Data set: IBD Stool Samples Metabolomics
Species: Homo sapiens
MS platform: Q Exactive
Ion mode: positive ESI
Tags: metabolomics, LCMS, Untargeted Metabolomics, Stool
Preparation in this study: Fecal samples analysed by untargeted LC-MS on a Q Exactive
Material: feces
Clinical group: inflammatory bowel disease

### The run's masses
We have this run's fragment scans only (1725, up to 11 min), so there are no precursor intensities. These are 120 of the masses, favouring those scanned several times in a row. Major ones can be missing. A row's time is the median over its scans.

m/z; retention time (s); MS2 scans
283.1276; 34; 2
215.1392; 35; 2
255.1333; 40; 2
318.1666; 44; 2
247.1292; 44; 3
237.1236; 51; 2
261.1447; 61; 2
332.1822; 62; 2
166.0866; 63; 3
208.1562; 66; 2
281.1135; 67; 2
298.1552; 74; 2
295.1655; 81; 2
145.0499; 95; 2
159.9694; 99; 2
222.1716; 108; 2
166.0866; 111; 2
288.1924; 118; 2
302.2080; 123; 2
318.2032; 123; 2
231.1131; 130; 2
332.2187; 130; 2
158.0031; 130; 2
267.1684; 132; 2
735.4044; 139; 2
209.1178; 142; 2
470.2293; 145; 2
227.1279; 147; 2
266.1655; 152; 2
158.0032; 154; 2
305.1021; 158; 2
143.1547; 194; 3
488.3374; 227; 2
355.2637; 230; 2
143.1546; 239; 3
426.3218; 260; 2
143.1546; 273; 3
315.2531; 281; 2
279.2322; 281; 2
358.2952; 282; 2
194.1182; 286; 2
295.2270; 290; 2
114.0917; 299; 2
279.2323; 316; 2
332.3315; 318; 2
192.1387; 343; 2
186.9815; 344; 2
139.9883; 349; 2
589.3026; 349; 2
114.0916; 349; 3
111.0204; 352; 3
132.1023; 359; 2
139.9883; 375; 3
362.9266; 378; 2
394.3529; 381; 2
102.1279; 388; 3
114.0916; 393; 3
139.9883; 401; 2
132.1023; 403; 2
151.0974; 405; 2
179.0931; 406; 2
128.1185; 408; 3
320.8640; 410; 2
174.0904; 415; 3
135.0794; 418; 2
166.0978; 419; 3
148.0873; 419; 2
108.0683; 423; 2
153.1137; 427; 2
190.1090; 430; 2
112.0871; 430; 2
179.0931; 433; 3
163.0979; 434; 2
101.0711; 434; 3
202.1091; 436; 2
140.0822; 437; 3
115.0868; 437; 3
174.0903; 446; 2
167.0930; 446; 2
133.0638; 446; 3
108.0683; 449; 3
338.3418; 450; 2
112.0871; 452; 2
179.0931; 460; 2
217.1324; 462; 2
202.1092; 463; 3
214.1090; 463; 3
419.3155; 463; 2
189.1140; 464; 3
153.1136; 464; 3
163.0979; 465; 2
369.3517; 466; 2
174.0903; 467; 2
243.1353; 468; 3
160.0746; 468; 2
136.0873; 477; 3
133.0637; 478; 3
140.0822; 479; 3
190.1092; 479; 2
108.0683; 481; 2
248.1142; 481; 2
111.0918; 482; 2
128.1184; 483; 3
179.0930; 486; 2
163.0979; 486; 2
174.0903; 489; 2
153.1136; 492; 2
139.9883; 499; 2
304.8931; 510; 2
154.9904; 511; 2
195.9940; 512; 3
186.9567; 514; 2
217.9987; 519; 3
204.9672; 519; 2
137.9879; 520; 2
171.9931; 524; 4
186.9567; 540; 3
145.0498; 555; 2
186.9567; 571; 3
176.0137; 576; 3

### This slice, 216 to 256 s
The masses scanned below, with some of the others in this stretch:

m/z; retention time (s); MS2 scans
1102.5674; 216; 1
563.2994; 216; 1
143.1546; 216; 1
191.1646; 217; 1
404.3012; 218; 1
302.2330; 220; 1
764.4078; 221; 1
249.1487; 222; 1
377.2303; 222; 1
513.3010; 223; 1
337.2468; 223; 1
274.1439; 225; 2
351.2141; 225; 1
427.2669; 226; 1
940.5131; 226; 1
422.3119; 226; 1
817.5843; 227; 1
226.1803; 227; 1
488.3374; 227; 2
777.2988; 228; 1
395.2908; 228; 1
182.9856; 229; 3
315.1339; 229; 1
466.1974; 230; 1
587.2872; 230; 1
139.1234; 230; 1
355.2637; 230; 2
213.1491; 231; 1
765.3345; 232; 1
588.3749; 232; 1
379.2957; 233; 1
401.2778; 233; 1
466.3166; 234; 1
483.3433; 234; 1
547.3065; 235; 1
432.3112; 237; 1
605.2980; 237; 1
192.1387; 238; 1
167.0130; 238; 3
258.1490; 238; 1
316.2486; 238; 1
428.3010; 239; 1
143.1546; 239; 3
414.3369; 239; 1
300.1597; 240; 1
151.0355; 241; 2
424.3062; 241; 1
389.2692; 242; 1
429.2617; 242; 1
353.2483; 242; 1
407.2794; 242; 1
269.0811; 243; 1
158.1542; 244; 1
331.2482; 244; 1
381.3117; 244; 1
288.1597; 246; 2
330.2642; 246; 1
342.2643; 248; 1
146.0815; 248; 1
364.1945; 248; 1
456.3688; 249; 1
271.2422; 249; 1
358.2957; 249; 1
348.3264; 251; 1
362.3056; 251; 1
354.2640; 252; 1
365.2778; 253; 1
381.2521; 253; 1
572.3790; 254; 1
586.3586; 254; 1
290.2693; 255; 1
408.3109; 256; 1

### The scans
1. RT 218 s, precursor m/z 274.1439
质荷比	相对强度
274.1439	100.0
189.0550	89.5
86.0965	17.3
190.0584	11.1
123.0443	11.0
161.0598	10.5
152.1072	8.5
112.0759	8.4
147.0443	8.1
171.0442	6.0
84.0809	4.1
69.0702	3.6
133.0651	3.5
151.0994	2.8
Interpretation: Tentatively O=C(C=CC=Cc1ccc(O)c(O)c1)N1CCCCC1 (C16H19NO3, [M+H]+). Estimated probability 0.66.
Peak formulas, by exact mass: m/z 69.0702 C5H9+; m/z 84.0809 C5H10N+ (loss of C11H10O3); m/z 86.0965 C5H12N+ (loss of C11H8O3); m/z 112.0759 C6H10NO+ (loss of C10H10O2); m/z 123.0443 C7H7O2+ (loss of C9H13NO); m/z 147.0443 C9H7O2+ (loss of C7H13NO); m/z 152.1072 C9H14NO+ (loss of C7H6O2); m/z 161.0598 C10H9O2+ (loss of C6H11NO); m/z 171.0442 C11H7O2+ (loss of C5H13NO); m/z 189.0550 C11H9O3+ (loss of C5H11N); m/z 274.1439 C16H20NO3+ precursor
Chance of each structure for C16H19NO3 [M+H]+: 66% O=C(C=CC=Cc1ccc(O)c(O)c1)N1CCCCC1; 34% other

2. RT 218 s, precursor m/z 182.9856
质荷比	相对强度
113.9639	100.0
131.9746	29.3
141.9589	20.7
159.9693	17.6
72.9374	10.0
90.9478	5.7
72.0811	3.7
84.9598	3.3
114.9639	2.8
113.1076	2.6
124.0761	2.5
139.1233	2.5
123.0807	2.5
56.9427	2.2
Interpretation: Reads as inorganic or metal-containing ion. Estimated probability 0.80.

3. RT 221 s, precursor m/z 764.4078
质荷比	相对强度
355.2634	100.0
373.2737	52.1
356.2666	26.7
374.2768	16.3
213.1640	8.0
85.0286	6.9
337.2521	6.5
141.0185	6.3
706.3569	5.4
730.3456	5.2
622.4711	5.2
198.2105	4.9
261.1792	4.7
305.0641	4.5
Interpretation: By mass alone: 141.0185 C6H5O4+, 85.0286 C4H5O2+.

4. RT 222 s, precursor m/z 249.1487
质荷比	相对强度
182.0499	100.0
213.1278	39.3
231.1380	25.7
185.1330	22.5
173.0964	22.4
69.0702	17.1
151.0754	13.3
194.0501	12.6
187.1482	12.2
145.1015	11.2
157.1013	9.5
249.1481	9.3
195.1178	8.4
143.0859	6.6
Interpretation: C15H21O3+; most likely C15H20O3 as [M+H]+. No structure assigned. Estimated probability 0.95.
Peak formulas, by exact mass: m/z 69.0702 C5H9+ (loss of C10H12O3); m/z 143.0859 C11H11+ (loss of C4H10O3); m/z 145.1015 C11H13+ (loss of C4H8O3); m/z 151.0754 C9H11O2+ (loss of C6H10O); m/z 157.1013 C12H13+ (loss of C3H8O3); m/z 173.0964 C12H13O+ (loss of C3H8O2); m/z 185.1330 C14H17+ (loss of CH2O2 + H2O); m/z 187.1482 C14H19+ (loss of CH2O3); m/z 195.1178 C15H15+ (loss of 3 H2O); m/z 213.1278 C15H17O+ (loss of 2 H2O); m/z 231.1380 C15H19O2+ (loss of H2O); m/z 249.1481 C15H21O3+ precursor

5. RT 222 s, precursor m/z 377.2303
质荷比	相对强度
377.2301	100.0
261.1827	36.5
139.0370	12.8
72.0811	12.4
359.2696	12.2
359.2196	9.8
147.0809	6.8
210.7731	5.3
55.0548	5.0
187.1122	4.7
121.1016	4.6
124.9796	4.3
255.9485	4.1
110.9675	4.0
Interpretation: The ion is C20H34NaO5+. Estimated probability 0.91.
Peak formulas, by exact mass: m/z 55.0548 C4H7+; m/z 121.1016 C9H13+; m/z 139.0370 C5H8NaO3+; m/z 147.0809 C10H11O+; m/z 187.1122 C13H15O+; m/z 261.1827 C15H26NaO2+ (loss of C5H8O3); m/z 359.2196 C20H32NaO4+ (loss of H2O); m/z 377.2301 C20H34NaO5+ precursor
Chance of each structure for C20H34O5 [M+Na]+: 11% dinoprost, CCCCCC(O)C=CC1C(O)CC(O)C1CC=CCCCC(=O)O; 3% COC(=O)C(C)C1CCC(C)(CCC2=C(CO)CCCC2(C)C)OO1; 3% 6-beta-Prostaglandin I1, CCCCCC(O)C=CC1C(O)CC2OC(CCCCC(=O)O)CC21; 83% other

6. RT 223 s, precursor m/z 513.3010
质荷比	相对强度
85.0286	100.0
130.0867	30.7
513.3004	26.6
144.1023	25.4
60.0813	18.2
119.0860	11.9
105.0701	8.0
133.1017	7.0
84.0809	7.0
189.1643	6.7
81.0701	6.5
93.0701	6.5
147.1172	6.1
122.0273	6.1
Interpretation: Candidate ion formulas, none certain: C22H45N2O11+, score 0.10. By mass alone: 147.1172 C11H15+, 144.1023 C7H14NO2+, 133.1017 C10H13+, 130.0867 C6H12NO2+, 119.0860 C9H11+, 105.0701 C8H9+, 93.0701 C7H9+, 85.0286 C4H5O2+, 84.0809 C5H10N+, 81.0701 C6H9+, 60.0813 C3H10N+.

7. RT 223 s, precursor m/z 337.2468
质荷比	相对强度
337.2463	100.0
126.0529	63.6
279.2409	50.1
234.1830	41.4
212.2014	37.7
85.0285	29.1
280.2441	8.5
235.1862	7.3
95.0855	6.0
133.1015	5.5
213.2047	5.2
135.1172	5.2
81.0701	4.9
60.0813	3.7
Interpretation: Tentatively 2-[3-(decanoylamino)propyl-dimethylazaniumyl]acetate, CCCCCCCCCC(=O)NCCC[N+](C)(C)CC(=O)[O-] (C17H34N2O3, [M+Na]+). A better scan would help confirm this. Estimated probability 0.67.
Peak formulas, by exact mass: m/z 60.0813 C3H10N+; m/z 81.0701 C6H9+; m/z 85.0285 C4H5O2+; m/z 95.0855 C7H11+; m/z 126.0529 C4H9NNaO2+; m/z 133.1015 C10H13+; m/z 135.1172 C10H15+; m/z 212.2014 C13H26NO+ (loss of C4H8NNaO2); m/z 234.1830 C13H25NNaO+ (loss of C4H9NO2); m/z 279.2409 C15H32N2NaO+ (loss of C2H2O2); m/z 337.2463 C17H34N2NaO3+ precursor
Chance of each structure for C17H34N2O3 [M+Na]+: 67% 2-[3-(decanoylamino)propyl-dimethylazaniumyl]acetate, CCCCCCCCCC(=O)NCCC[N+](C)(C)CC(=O)[O-]; 33% other

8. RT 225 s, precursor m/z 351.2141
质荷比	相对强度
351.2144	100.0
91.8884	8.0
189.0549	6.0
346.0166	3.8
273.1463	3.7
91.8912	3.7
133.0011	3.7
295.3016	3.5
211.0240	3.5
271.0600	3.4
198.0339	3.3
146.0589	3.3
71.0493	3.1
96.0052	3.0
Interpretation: The ion is C18H32NaO5+. This ion alone may not settle the call.

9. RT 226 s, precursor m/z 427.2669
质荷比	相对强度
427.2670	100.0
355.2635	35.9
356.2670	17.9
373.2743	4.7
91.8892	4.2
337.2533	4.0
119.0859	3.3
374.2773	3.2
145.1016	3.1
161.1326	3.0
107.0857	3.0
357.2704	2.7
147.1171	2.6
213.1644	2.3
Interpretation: The ion is C21H40NaO7+. This ion alone may not settle the call.

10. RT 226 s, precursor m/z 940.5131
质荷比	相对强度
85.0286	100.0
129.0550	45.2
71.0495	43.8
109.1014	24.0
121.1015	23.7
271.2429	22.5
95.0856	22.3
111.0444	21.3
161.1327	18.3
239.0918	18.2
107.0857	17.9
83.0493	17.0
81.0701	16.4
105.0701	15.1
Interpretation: Hexsose-deoxyHexose + Hexsose-deoxyHexose + C20H32, C=CC(C)(CCC=C(C)CCC=C(C)CCC=C(C)COC1OC(COC2OC(C)C(O)C(O)C2O)C(O)C(O)C1O)OC1OC(CO)C(OC2OC(C)C(O)C(O)C2O)C(O)C1O or a close isomer (C44H74O20, [M+NH4]+). Estimated probability 0.95.
Peak formulas, by exact mass: m/z 71.0495 C4H7O+; m/z 81.0701 C6H9+; m/z 83.0493 C5H7O+; m/z 85.0286 C4H5O2+; m/z 95.0856 C7H11+; m/z 105.0701 C8H9+; m/z 107.0857 C8H11+; m/z 109.1014 C8H13+; m/z 111.0444 C6H7O2+; m/z 121.1015 C9H13+; m/z 129.0550 C6H9O3+; m/z 161.1327 C12H17+; m/z 239.0918 C12H15O5+; m/z 271.2429 C20H31+

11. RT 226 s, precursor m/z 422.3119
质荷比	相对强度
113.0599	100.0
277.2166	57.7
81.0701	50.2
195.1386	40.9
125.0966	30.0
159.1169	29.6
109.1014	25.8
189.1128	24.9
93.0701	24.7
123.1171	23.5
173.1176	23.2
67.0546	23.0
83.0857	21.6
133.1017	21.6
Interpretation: Likely the lipid MG 18:1;O3 (C21H40O7, [M+NH4]+). Estimated probability 0.81.
Peak formulas, by exact mass: m/z 67.0546 C5H7+; m/z 81.0701 C6H9+; m/z 83.0857 C6H11+; m/z 93.0701 C7H9+; m/z 109.1014 C8H13+; m/z 113.0599 C6H9O2+; m/z 123.1171 C9H15+; m/z 125.0966 C8H13O+; m/z 133.1017 C10H13+; m/z 159.1169 C12H15+; m/z 173.1176 C9H17O3+; m/z 189.1128 C9H17O4+; m/z 195.1386 C12H19O2+; m/z 277.2166 C18H29O2+

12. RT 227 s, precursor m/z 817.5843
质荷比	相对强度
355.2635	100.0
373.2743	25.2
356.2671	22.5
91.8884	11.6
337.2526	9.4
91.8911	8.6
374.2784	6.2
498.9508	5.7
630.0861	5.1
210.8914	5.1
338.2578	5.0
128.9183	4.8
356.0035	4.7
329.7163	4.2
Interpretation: The ion is C48H81O10+. A better scan would help confirm this. Estimated probability 0.93.
Peak formulas, by exact mass: m/z 337.2526 C24H33O+; m/z 355.2635 C24H35O2+; m/z 373.2743 C24H37O3+

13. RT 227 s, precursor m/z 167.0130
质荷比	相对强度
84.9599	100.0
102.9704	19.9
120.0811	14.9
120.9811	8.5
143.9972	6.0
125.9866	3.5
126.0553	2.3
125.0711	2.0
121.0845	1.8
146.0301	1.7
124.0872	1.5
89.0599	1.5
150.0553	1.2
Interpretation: Likely calcium adduct ion: CaC5H7N2O2+. Estimated probability 0.86.

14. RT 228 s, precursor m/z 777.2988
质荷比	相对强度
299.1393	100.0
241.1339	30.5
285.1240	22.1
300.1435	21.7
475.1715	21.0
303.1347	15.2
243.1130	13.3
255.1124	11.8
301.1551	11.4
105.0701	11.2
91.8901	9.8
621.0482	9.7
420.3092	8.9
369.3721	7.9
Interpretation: C39H45N4O13+; most likely C39H44N4O13 as [M+H]+. No structure assigned. Estimated probability 0.73. Class: Tetrapyrroles and derivatives.
Peak formulas, by exact mass: m/z 105.0701 C8H9+; m/z 241.1339 C15H17N2O+; m/z 243.1130 C14H15N2O2+; m/z 255.1124 C15H15N2O2+; m/z 285.1240 C16H17N2O3+; m/z 299.1393 C17H19N2O3+; m/z 301.1551 C17H21N2O3+; m/z 303.1347 C16H19N2O4+; m/z 475.1715 C23H27N2O9+

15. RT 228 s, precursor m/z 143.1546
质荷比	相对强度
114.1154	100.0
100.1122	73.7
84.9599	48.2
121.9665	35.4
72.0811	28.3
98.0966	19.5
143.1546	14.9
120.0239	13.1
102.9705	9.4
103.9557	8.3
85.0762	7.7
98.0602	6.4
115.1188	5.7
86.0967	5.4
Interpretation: C8H19N2+; most likely C8H18N2 as [M+H]+. No structure assigned. Estimated probability 0.74.
Peak formulas, by exact mass: m/z 72.0811 C4H10N+ (loss of C4H9N); m/z 85.0762 C4H9N2+ (loss of C4H10); m/z 86.0967 C5H12N+ (loss of C3H7N); m/z 98.0966 C6H12N+ (loss of C2H7N); m/z 100.1122 C6H14N+ (loss of C2H5N); m/z 143.1546 C8H19N2+ precursor

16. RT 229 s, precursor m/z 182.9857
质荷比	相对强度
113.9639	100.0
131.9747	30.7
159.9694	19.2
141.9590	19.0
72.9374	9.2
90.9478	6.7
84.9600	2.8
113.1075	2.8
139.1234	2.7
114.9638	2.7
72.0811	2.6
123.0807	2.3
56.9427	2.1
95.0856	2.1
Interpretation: Reads as inorganic or metal-containing ion. Estimated probability 0.80.

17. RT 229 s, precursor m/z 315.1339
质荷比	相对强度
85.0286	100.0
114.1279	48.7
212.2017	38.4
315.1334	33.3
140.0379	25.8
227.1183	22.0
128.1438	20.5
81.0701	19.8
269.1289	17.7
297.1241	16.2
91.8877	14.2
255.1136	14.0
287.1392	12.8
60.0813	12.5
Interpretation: C17H19N2O4+; most likely C17H18N2O4 as [M+H]+. No structure assigned. A better scan would help confirm this. Estimated probability 0.86.
Peak formulas, by exact mass: m/z 60.0813 C3H10N+; m/z 81.0701 C6H9+; m/z 85.0286 C4H5O2+; m/z 227.1183 C14H15N2O+ (loss of C3H4O3); m/z 255.1136 C15H15N2O2+ (loss of C2H4O2); m/z 269.1289 C16H17N2O2+ (loss of CH2O2); m/z 287.1392 C16H19N2O3+ (loss of CO); m/z 297.1241 C17H17N2O3+ (loss of H2O); m/z 315.1334 C17H19N2O4+ precursor
Chance of each structure for C17H18N2O4 [M+H]+: 15% C=CC1=C(C)C(=O)NC1=Cc1[nH]c(C=O)c(CCC(=O)O)c1C; 7% C=CC1=C(C)C(=Cc2[nH]c(C=O)c(CCC(=O)O)c2C)NC1=O; 78% other

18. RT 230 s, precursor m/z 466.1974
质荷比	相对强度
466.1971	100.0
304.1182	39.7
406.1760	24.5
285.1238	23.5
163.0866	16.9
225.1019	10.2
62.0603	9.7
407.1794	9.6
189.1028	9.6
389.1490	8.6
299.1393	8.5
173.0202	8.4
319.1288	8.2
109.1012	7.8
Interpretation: C25H28N3O6+; most likely C25H27N3O6 as [M+H]+. No structure assigned. A better scan would help confirm this. Estimated probability 0.74.
Peak formulas, by exact mass: m/z 62.0603 C2H8NO+; m/z 109.1012 C8H13+; m/z 163.0866 C9H11N2O+; m/z 173.0202 C5H5N2O5+; m/z 189.1028 C11H13N2O+; m/z 225.1019 C14H13N2O+; m/z 285.1238 C16H17N2O3+ (loss of C9H11NO3); m/z 299.1393 C17H19N2O3+ (loss of C8H9NO3); m/z 304.1182 C16H18NO5+ (loss of C9H10N2O); m/z 319.1288 C16H19N2O5+ (loss of C9H9NO); m/z 406.1760 C23H24N3O4+ (loss of C2H4O2); m/z 466.1971 C25H28N3O6+ precursor

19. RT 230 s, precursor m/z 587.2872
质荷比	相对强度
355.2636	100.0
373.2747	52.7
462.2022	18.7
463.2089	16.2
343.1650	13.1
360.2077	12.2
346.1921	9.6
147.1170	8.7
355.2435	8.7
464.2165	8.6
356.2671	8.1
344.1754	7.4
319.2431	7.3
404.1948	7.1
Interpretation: The ion is C33H39N4O6+. A better scan would help confirm this.

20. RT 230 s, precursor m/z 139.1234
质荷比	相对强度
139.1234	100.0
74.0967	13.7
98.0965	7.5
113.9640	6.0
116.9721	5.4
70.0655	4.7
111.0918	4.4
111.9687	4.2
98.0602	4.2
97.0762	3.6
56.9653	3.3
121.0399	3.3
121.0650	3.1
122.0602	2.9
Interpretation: Tentative composition C8H15N2+. The call may need more than this one scan.

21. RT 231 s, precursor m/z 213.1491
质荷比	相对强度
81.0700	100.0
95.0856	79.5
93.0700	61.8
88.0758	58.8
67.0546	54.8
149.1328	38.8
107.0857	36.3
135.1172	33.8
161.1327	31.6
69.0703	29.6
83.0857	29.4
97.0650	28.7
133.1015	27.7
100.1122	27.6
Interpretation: Mass differences fit CH2O2 + H2O to 149.1328. By mass alone: 161.1327 C12H17+, 149.1328 C11H17+, 135.1172 C10H15+, 107.0857 C8H11+, 97.0650 C6H9O+, 95.0856 C7H11+, 93.0700 C7H9+, 83.0857 C6H11+, 81.0700 C6H9+, 69.0703 C5H9+, 67.0546 C5H7+.

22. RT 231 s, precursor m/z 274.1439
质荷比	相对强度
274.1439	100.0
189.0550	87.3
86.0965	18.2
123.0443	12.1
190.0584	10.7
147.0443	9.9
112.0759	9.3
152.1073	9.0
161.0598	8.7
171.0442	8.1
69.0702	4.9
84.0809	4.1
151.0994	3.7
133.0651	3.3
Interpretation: Tentatively O=C(C=CC=Cc1ccc(O)c(O)c1)N1CCCCC1 (C16H19NO3, [M+H]+). Estimated probability 0.66.
Peak formulas, by exact mass: m/z 69.0702 C5H9+; m/z 84.0809 C5H10N+ (loss of C11H10O3); m/z 86.0965 C5H12N+ (loss of C11H8O3); m/z 112.0759 C6H10NO+ (loss of C10H10O2); m/z 123.0443 C7H7O2+ (loss of C9H13NO); m/z 147.0443 C9H7O2+ (loss of C7H13NO); m/z 152.1073 C9H14NO+ (loss of C7H6O2); m/z 161.0598 C10H9O2+ (loss of C6H11NO); m/z 171.0442 C11H7O2+ (loss of C5H13NO); m/z 189.0550 C11H9O3+ (loss of C5H11N); m/z 274.1439 C16H20NO3+ precursor
Chance of each structure for C16H19NO3 [M+H]+: 66% O=C(C=CC=Cc1ccc(O)c(O)c1)N1CCCCC1; 34% other

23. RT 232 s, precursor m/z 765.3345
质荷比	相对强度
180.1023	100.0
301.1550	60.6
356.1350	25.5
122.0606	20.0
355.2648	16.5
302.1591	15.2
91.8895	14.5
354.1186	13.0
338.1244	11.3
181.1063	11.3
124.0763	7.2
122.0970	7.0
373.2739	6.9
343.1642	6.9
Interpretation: Tentative composition C39H49N4O12+. Estimated probability 0.76.
Peak formulas, by exact mass: m/z 122.0606 C7H8NO+; m/z 122.0970 C8H12N+; m/z 124.0763 C7H10NO+; m/z 180.1023 C10H14NO2+; m/z 301.1550 C17H21N2O3+; m/z 338.1244 C16H20NO7+; m/z 354.1186 C16H20NO8+; m/z 355.2648 C24H35O2+; m/z 356.1350 C16H22NO8+; m/z 373.2739 C24H37O3+
Chance of each structure for C39H48N4O12 [M+H]+: 6% C=CC1=C(C)C(CC2=NC(=Cc3c(CCC(=O)O)c(C)c(CC4NC(=O)C(C)=C4CC)n3C3OC(C(=O)O)C(O)C(O)C3O)C(CCC(=O)O)=C2C)NC1=O (in silico); 4% C=CC1=C(C)C(=O)NC1CC1=NC(=Cc2c(CCC(=O)O)c(C)c(CC3NC(=O)C(CC)=C3C)n2C2OC(C(=O)O)C(O)C(O)C2O)C(CCC(=O)O)=C1C (in silico); 90% other

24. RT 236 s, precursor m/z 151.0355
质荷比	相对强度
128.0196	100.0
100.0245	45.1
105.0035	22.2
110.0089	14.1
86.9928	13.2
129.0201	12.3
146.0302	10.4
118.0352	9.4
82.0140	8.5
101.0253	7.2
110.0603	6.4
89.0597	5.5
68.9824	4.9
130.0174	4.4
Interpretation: Likely magnesium adduct ion: MgC5H7N2O2+. Estimated probability 0.79.

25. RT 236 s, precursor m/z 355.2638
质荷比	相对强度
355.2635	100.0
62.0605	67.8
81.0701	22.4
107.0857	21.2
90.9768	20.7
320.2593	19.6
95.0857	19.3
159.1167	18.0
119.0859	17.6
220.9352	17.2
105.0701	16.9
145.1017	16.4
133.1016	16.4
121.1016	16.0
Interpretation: The ion is C24H35O2+. Possibly formed in the source. Estimated probability 0.94.
Peak formulas, by exact mass: m/z 81.0701 C6H9+; m/z 95.0857 C7H11+; m/z 105.0701 C8H9+; m/z 107.0857 C8H11+; m/z 119.0859 C9H11+; m/z 121.1016 C9H13+; m/z 133.1016 C10H13+; m/z 145.1017 C11H13+; m/z 159.1167 C12H15+ (loss of C12H20O2); m/z 355.2635 C24H35O2+ precursor

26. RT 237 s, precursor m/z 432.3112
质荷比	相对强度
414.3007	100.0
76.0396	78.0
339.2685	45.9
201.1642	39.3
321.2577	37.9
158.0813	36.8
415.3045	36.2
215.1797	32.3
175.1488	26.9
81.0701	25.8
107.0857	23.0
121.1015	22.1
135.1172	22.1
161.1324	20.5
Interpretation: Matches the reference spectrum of Glycoursodeoxycholic acid. Formula C26H43NO5, ion [M+H-H2O]+, structure OC1CC2CC(O)CCC2(C)C2CCC3(C)C(C(C)CCC(=O)NCC(=O)O)CCC3C12.
Peak formulas, by exact mass: m/z 76.0396 C2H6NO2+; m/z 81.0701 C6H9+; m/z 107.0857 C8H11+; m/z 121.1015 C9H13+; m/z 135.1172 C10H15+; m/z 158.0813 C7H12NO3+ (*C(C)CCC(=O)NCC(=O)O); m/z 161.1324 C12H17+; m/z 175.1488 C13H19+; m/z 201.1642 C15H21+; m/z 215.1797 C16H23+; m/z 321.2577 C24H33+; m/z 339.2685 C24H35O+ (loss of C2H7NO3); m/z 414.3007 C26H40NO3+ (loss of H2O)

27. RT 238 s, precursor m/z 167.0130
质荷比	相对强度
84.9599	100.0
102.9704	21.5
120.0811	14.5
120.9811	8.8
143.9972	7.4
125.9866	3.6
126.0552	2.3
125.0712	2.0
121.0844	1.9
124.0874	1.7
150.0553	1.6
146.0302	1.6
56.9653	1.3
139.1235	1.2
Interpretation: Likely calcium adduct ion: CaC5H7N2O2+. Estimated probability 0.86.

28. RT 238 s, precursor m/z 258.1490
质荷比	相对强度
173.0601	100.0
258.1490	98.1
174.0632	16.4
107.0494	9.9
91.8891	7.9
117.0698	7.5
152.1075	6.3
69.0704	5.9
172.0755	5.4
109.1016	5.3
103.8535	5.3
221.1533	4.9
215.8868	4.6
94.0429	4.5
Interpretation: The ion is C16H20NO2+. Estimated probability 1.00.
Peak formulas, by exact mass: m/z 69.0704 C5H9+ (loss of C11H11NO2); m/z 107.0494 C7H7O+ (loss of C9H13NO); m/z 109.1016 C8H13+ (loss of C8H7NO2); m/z 117.0698 C9H9+ (loss of C7H11NO2); m/z 152.1075 C9H14NO+ (loss of C7H6O); m/z 172.0755 C11H10NO+ (loss of C5H10O); m/z 173.0601 C11H9O2+ (loss of C5H11N); m/z 258.1490 C16H20NO2+ precursor

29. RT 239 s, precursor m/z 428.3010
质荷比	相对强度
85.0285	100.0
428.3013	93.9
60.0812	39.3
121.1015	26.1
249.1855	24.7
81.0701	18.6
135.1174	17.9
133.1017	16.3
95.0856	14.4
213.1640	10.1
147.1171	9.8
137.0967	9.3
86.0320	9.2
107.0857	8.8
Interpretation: [M+H]+ of CAR 16:2;O2, C23H41NO6 (rule-based lipid annotation).
Peak formulas, by exact mass: m/z 60.0812 C3H10N+; m/z 81.0701 C6H9+; m/z 85.0285 C4H5O2+; m/z 95.0856 C7H11+; m/z 107.0857 C8H11+; m/z 121.1015 C9H13+; m/z 133.1017 C10H13+; m/z 135.1174 C10H15+; m/z 137.0967 C9H13O+; m/z 147.1171 C11H15+; m/z 213.1640 C16H21+; m/z 249.1855 C16H25O2+ (loss of C7H17NO4); m/z 428.3013 C23H42NO6+ precursor

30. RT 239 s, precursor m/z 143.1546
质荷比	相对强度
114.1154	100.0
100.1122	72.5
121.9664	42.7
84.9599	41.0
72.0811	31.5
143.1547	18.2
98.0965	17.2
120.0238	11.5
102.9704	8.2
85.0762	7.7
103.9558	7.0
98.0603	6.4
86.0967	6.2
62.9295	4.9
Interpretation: C8H19N2+; most likely C8H18N2 as [M+H]+. No structure assigned. Estimated probability 0.73.
Peak formulas, by exact mass: m/z 72.0811 C4H10N+ (loss of C4H9N); m/z 85.0762 C4H9N2+ (loss of C4H10); m/z 86.0967 C5H12N+ (loss of C3H7N); m/z 98.0965 C6H12N+ (loss of C2H7N); m/z 100.1122 C6H14N+ (loss of C2H5N); m/z 143.1547 C8H19N2+ precursor

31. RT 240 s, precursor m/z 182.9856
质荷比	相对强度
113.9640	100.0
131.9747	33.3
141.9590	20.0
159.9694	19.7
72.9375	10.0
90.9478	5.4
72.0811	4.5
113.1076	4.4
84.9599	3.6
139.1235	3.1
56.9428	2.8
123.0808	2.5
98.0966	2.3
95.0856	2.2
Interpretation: Reads as inorganic or metal-containing ion. Estimated probability 0.80.

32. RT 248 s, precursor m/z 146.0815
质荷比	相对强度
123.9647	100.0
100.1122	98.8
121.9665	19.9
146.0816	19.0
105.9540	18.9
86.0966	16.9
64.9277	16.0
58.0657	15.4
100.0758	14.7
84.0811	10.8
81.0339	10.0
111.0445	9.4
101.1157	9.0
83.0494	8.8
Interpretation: Tentative composition C6H12NO3+. Much of the strong signal is not assigned to this ion.

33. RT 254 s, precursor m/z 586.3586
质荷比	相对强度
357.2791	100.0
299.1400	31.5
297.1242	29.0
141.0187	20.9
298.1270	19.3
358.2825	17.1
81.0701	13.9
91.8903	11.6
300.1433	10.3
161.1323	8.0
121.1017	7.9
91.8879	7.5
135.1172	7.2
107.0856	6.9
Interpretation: Tentatively CC(CCC(=O)O)C1CCC2C3C(O)CC4CC(OC5OC(C(=O)O)C(O)C(O)C5O)CCC4(C)C3CCC12C or a related isomer (C30H48O10, [M+NH4]+). Estimated probability 0.56.
Peak formulas, by exact mass: m/z 81.0701 C6H9+; m/z 107.0856 C8H11+; m/z 121.1017 C9H13+; m/z 135.1172 C10H15+; m/z 141.0187 C6H5O4+; m/z 161.1323 C12H17+; m/z 357.2791 C24H37O2+

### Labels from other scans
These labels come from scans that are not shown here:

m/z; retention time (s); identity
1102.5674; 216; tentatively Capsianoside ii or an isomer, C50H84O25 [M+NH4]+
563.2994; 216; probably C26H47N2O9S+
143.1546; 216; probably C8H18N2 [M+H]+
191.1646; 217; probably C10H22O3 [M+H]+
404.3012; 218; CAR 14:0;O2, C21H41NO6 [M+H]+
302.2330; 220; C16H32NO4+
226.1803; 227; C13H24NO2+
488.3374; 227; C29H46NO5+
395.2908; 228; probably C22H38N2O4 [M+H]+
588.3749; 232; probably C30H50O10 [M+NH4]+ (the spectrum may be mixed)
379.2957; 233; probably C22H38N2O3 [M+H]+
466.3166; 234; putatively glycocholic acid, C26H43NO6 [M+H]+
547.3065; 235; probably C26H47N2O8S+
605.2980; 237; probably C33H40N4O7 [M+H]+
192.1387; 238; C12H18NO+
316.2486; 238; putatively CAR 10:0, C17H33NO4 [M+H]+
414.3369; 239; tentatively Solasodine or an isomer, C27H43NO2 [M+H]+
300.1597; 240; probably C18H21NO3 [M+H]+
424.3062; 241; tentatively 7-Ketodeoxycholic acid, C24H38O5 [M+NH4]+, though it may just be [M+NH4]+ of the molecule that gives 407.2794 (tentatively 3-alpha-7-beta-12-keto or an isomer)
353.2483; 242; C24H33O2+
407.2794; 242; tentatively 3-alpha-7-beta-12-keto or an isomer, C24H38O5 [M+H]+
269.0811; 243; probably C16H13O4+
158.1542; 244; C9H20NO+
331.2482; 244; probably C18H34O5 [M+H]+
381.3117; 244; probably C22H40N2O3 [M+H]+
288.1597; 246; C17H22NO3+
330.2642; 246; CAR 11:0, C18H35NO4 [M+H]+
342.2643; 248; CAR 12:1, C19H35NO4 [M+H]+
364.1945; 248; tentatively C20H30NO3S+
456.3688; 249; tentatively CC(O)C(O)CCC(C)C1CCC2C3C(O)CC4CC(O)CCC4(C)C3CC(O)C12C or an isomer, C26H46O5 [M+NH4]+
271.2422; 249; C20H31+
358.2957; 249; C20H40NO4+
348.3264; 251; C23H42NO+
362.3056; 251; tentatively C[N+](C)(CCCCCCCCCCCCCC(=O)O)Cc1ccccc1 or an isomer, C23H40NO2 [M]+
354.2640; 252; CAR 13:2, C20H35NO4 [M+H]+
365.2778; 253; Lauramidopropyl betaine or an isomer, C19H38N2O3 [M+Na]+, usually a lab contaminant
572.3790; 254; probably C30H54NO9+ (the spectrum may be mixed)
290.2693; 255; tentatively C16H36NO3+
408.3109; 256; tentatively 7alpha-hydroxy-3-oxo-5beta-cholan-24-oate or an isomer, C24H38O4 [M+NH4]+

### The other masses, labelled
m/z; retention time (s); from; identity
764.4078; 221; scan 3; unknown
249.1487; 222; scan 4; probably C15H20O3 [M+H]+
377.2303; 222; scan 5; C20H34NaO5+
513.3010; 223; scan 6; unknown
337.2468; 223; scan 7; tentatively 2-[3-(decanoylamino)propyl-dimethylazaniumyl]acetate, C17H34N2O3 [M+Na]+, usually a lab contaminant
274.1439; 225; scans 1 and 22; tentatively O=C(C=CC=Cc1ccc(O)c(O)c1)N1CCCCC1, C16H19NO3 [M+H]+
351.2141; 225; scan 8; probably C18H32NaO5+
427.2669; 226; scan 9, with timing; probably [M+Na]+ of the molecule that gives 422.3119 (likely MG 18:1;O3)
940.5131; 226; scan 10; Hexsose-deoxyHexose + Hexsose-deoxyHexose + C20H32 or an isomer, C44H74O20 [M+NH4]+
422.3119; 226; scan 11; likely MG 18:1;O3, C21H40O7 [M+NH4]+
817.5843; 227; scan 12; probably C48H81O10+
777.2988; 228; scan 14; probably C39H44N4O13 [M+H]+
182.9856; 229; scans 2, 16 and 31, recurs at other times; probably an inorganic or metal-containing ion (perhaps background, or a peak's tail)
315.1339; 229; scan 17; probably C17H18N2O4 [M+H]+
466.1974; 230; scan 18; probably C25H27N3O6 [M+H]+
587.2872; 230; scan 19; probably C33H39N4O6+
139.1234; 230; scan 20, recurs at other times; tentatively C8H15N2+ (perhaps background, or a peak's tail)
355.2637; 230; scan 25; C24H35O2+
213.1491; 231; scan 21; unknown
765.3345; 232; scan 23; tentatively C39H49N4O12+
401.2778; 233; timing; probably [M+Na]+ of the molecule that gives 379.2957 (C22H38N2O3)
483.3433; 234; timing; probably [M+NH4]+ of the molecule that gives 466.3166 (putatively glycocholic acid)
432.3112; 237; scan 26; putatively Glycoursodeoxycholic acid, C26H43NO5 [M+H-H2O]+
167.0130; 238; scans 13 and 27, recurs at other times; probably a calcium adduct ion (perhaps background, or a peak's tail)
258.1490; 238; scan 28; C16H20NO2+
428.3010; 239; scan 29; CAR 16:2;O2, C23H41NO6 [M+H]+
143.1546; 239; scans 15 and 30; probably C8H18N2 [M+H]+
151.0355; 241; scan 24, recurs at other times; probably a magnesium adduct ion (perhaps background, or a peak's tail)
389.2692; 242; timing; probably [M+H-H2O]+ of the molecule that gives 407.2794 (tentatively 3-alpha-7-beta-12-keto or an isomer)
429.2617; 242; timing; probably [M+Na]+ of the molecule that gives 407.2794 (tentatively 3-alpha-7-beta-12-keto or an isomer)
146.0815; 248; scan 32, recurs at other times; tentatively C6H12NO3+ (the spectrum may be mixed) (perhaps background, or a peak's tail)
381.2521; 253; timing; probably [M+K]+ of the molecule that gives 365.2778 (Lauramidopropyl betaine or an isomer), usually a lab contaminant
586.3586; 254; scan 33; tentatively CC(CCC(=O)O)C1CCC2C3C(O)CC4CC(OC5OC(C(=O)O)C(O)C(O)C5O)CCC4(C)C3CCC12C or an isomer, C30H48O10 [M+NH4]+

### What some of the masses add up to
- At 226 s, 2 masses probably come from one molecule, likely MG 18:1;O3 (C21H40O7): 422.3119 [M+NH4]+ and 427.2669 [M+Na]+.
- At 233 s, 2 masses probably come from one molecule, C22H38N2O3: 379.2957 [M+H]+ and 401.2778 [M+Na]+.
- At 234 s, 2 masses probably come from one molecule, putatively glycocholic acid (C26H43NO6): 466.3166 [M+H]+ and 483.3433 [M+NH4]+.
- At 242 s, 3 masses probably come from one molecule, tentatively 3-alpha-7-beta-12-keto or an isomer (C24H38O5): 407.2794 [M+H]+, 429.2617 [M+Na]+ and 389.2692 [M+H-H2O]+.
- At 253 s, 2 masses probably come from one molecule, Lauramidopropyl betaine or an isomer (C19H38N2O3), usually a lab contaminant: 365.2778 [M+Na]+ and 381.2521 [M+K]+.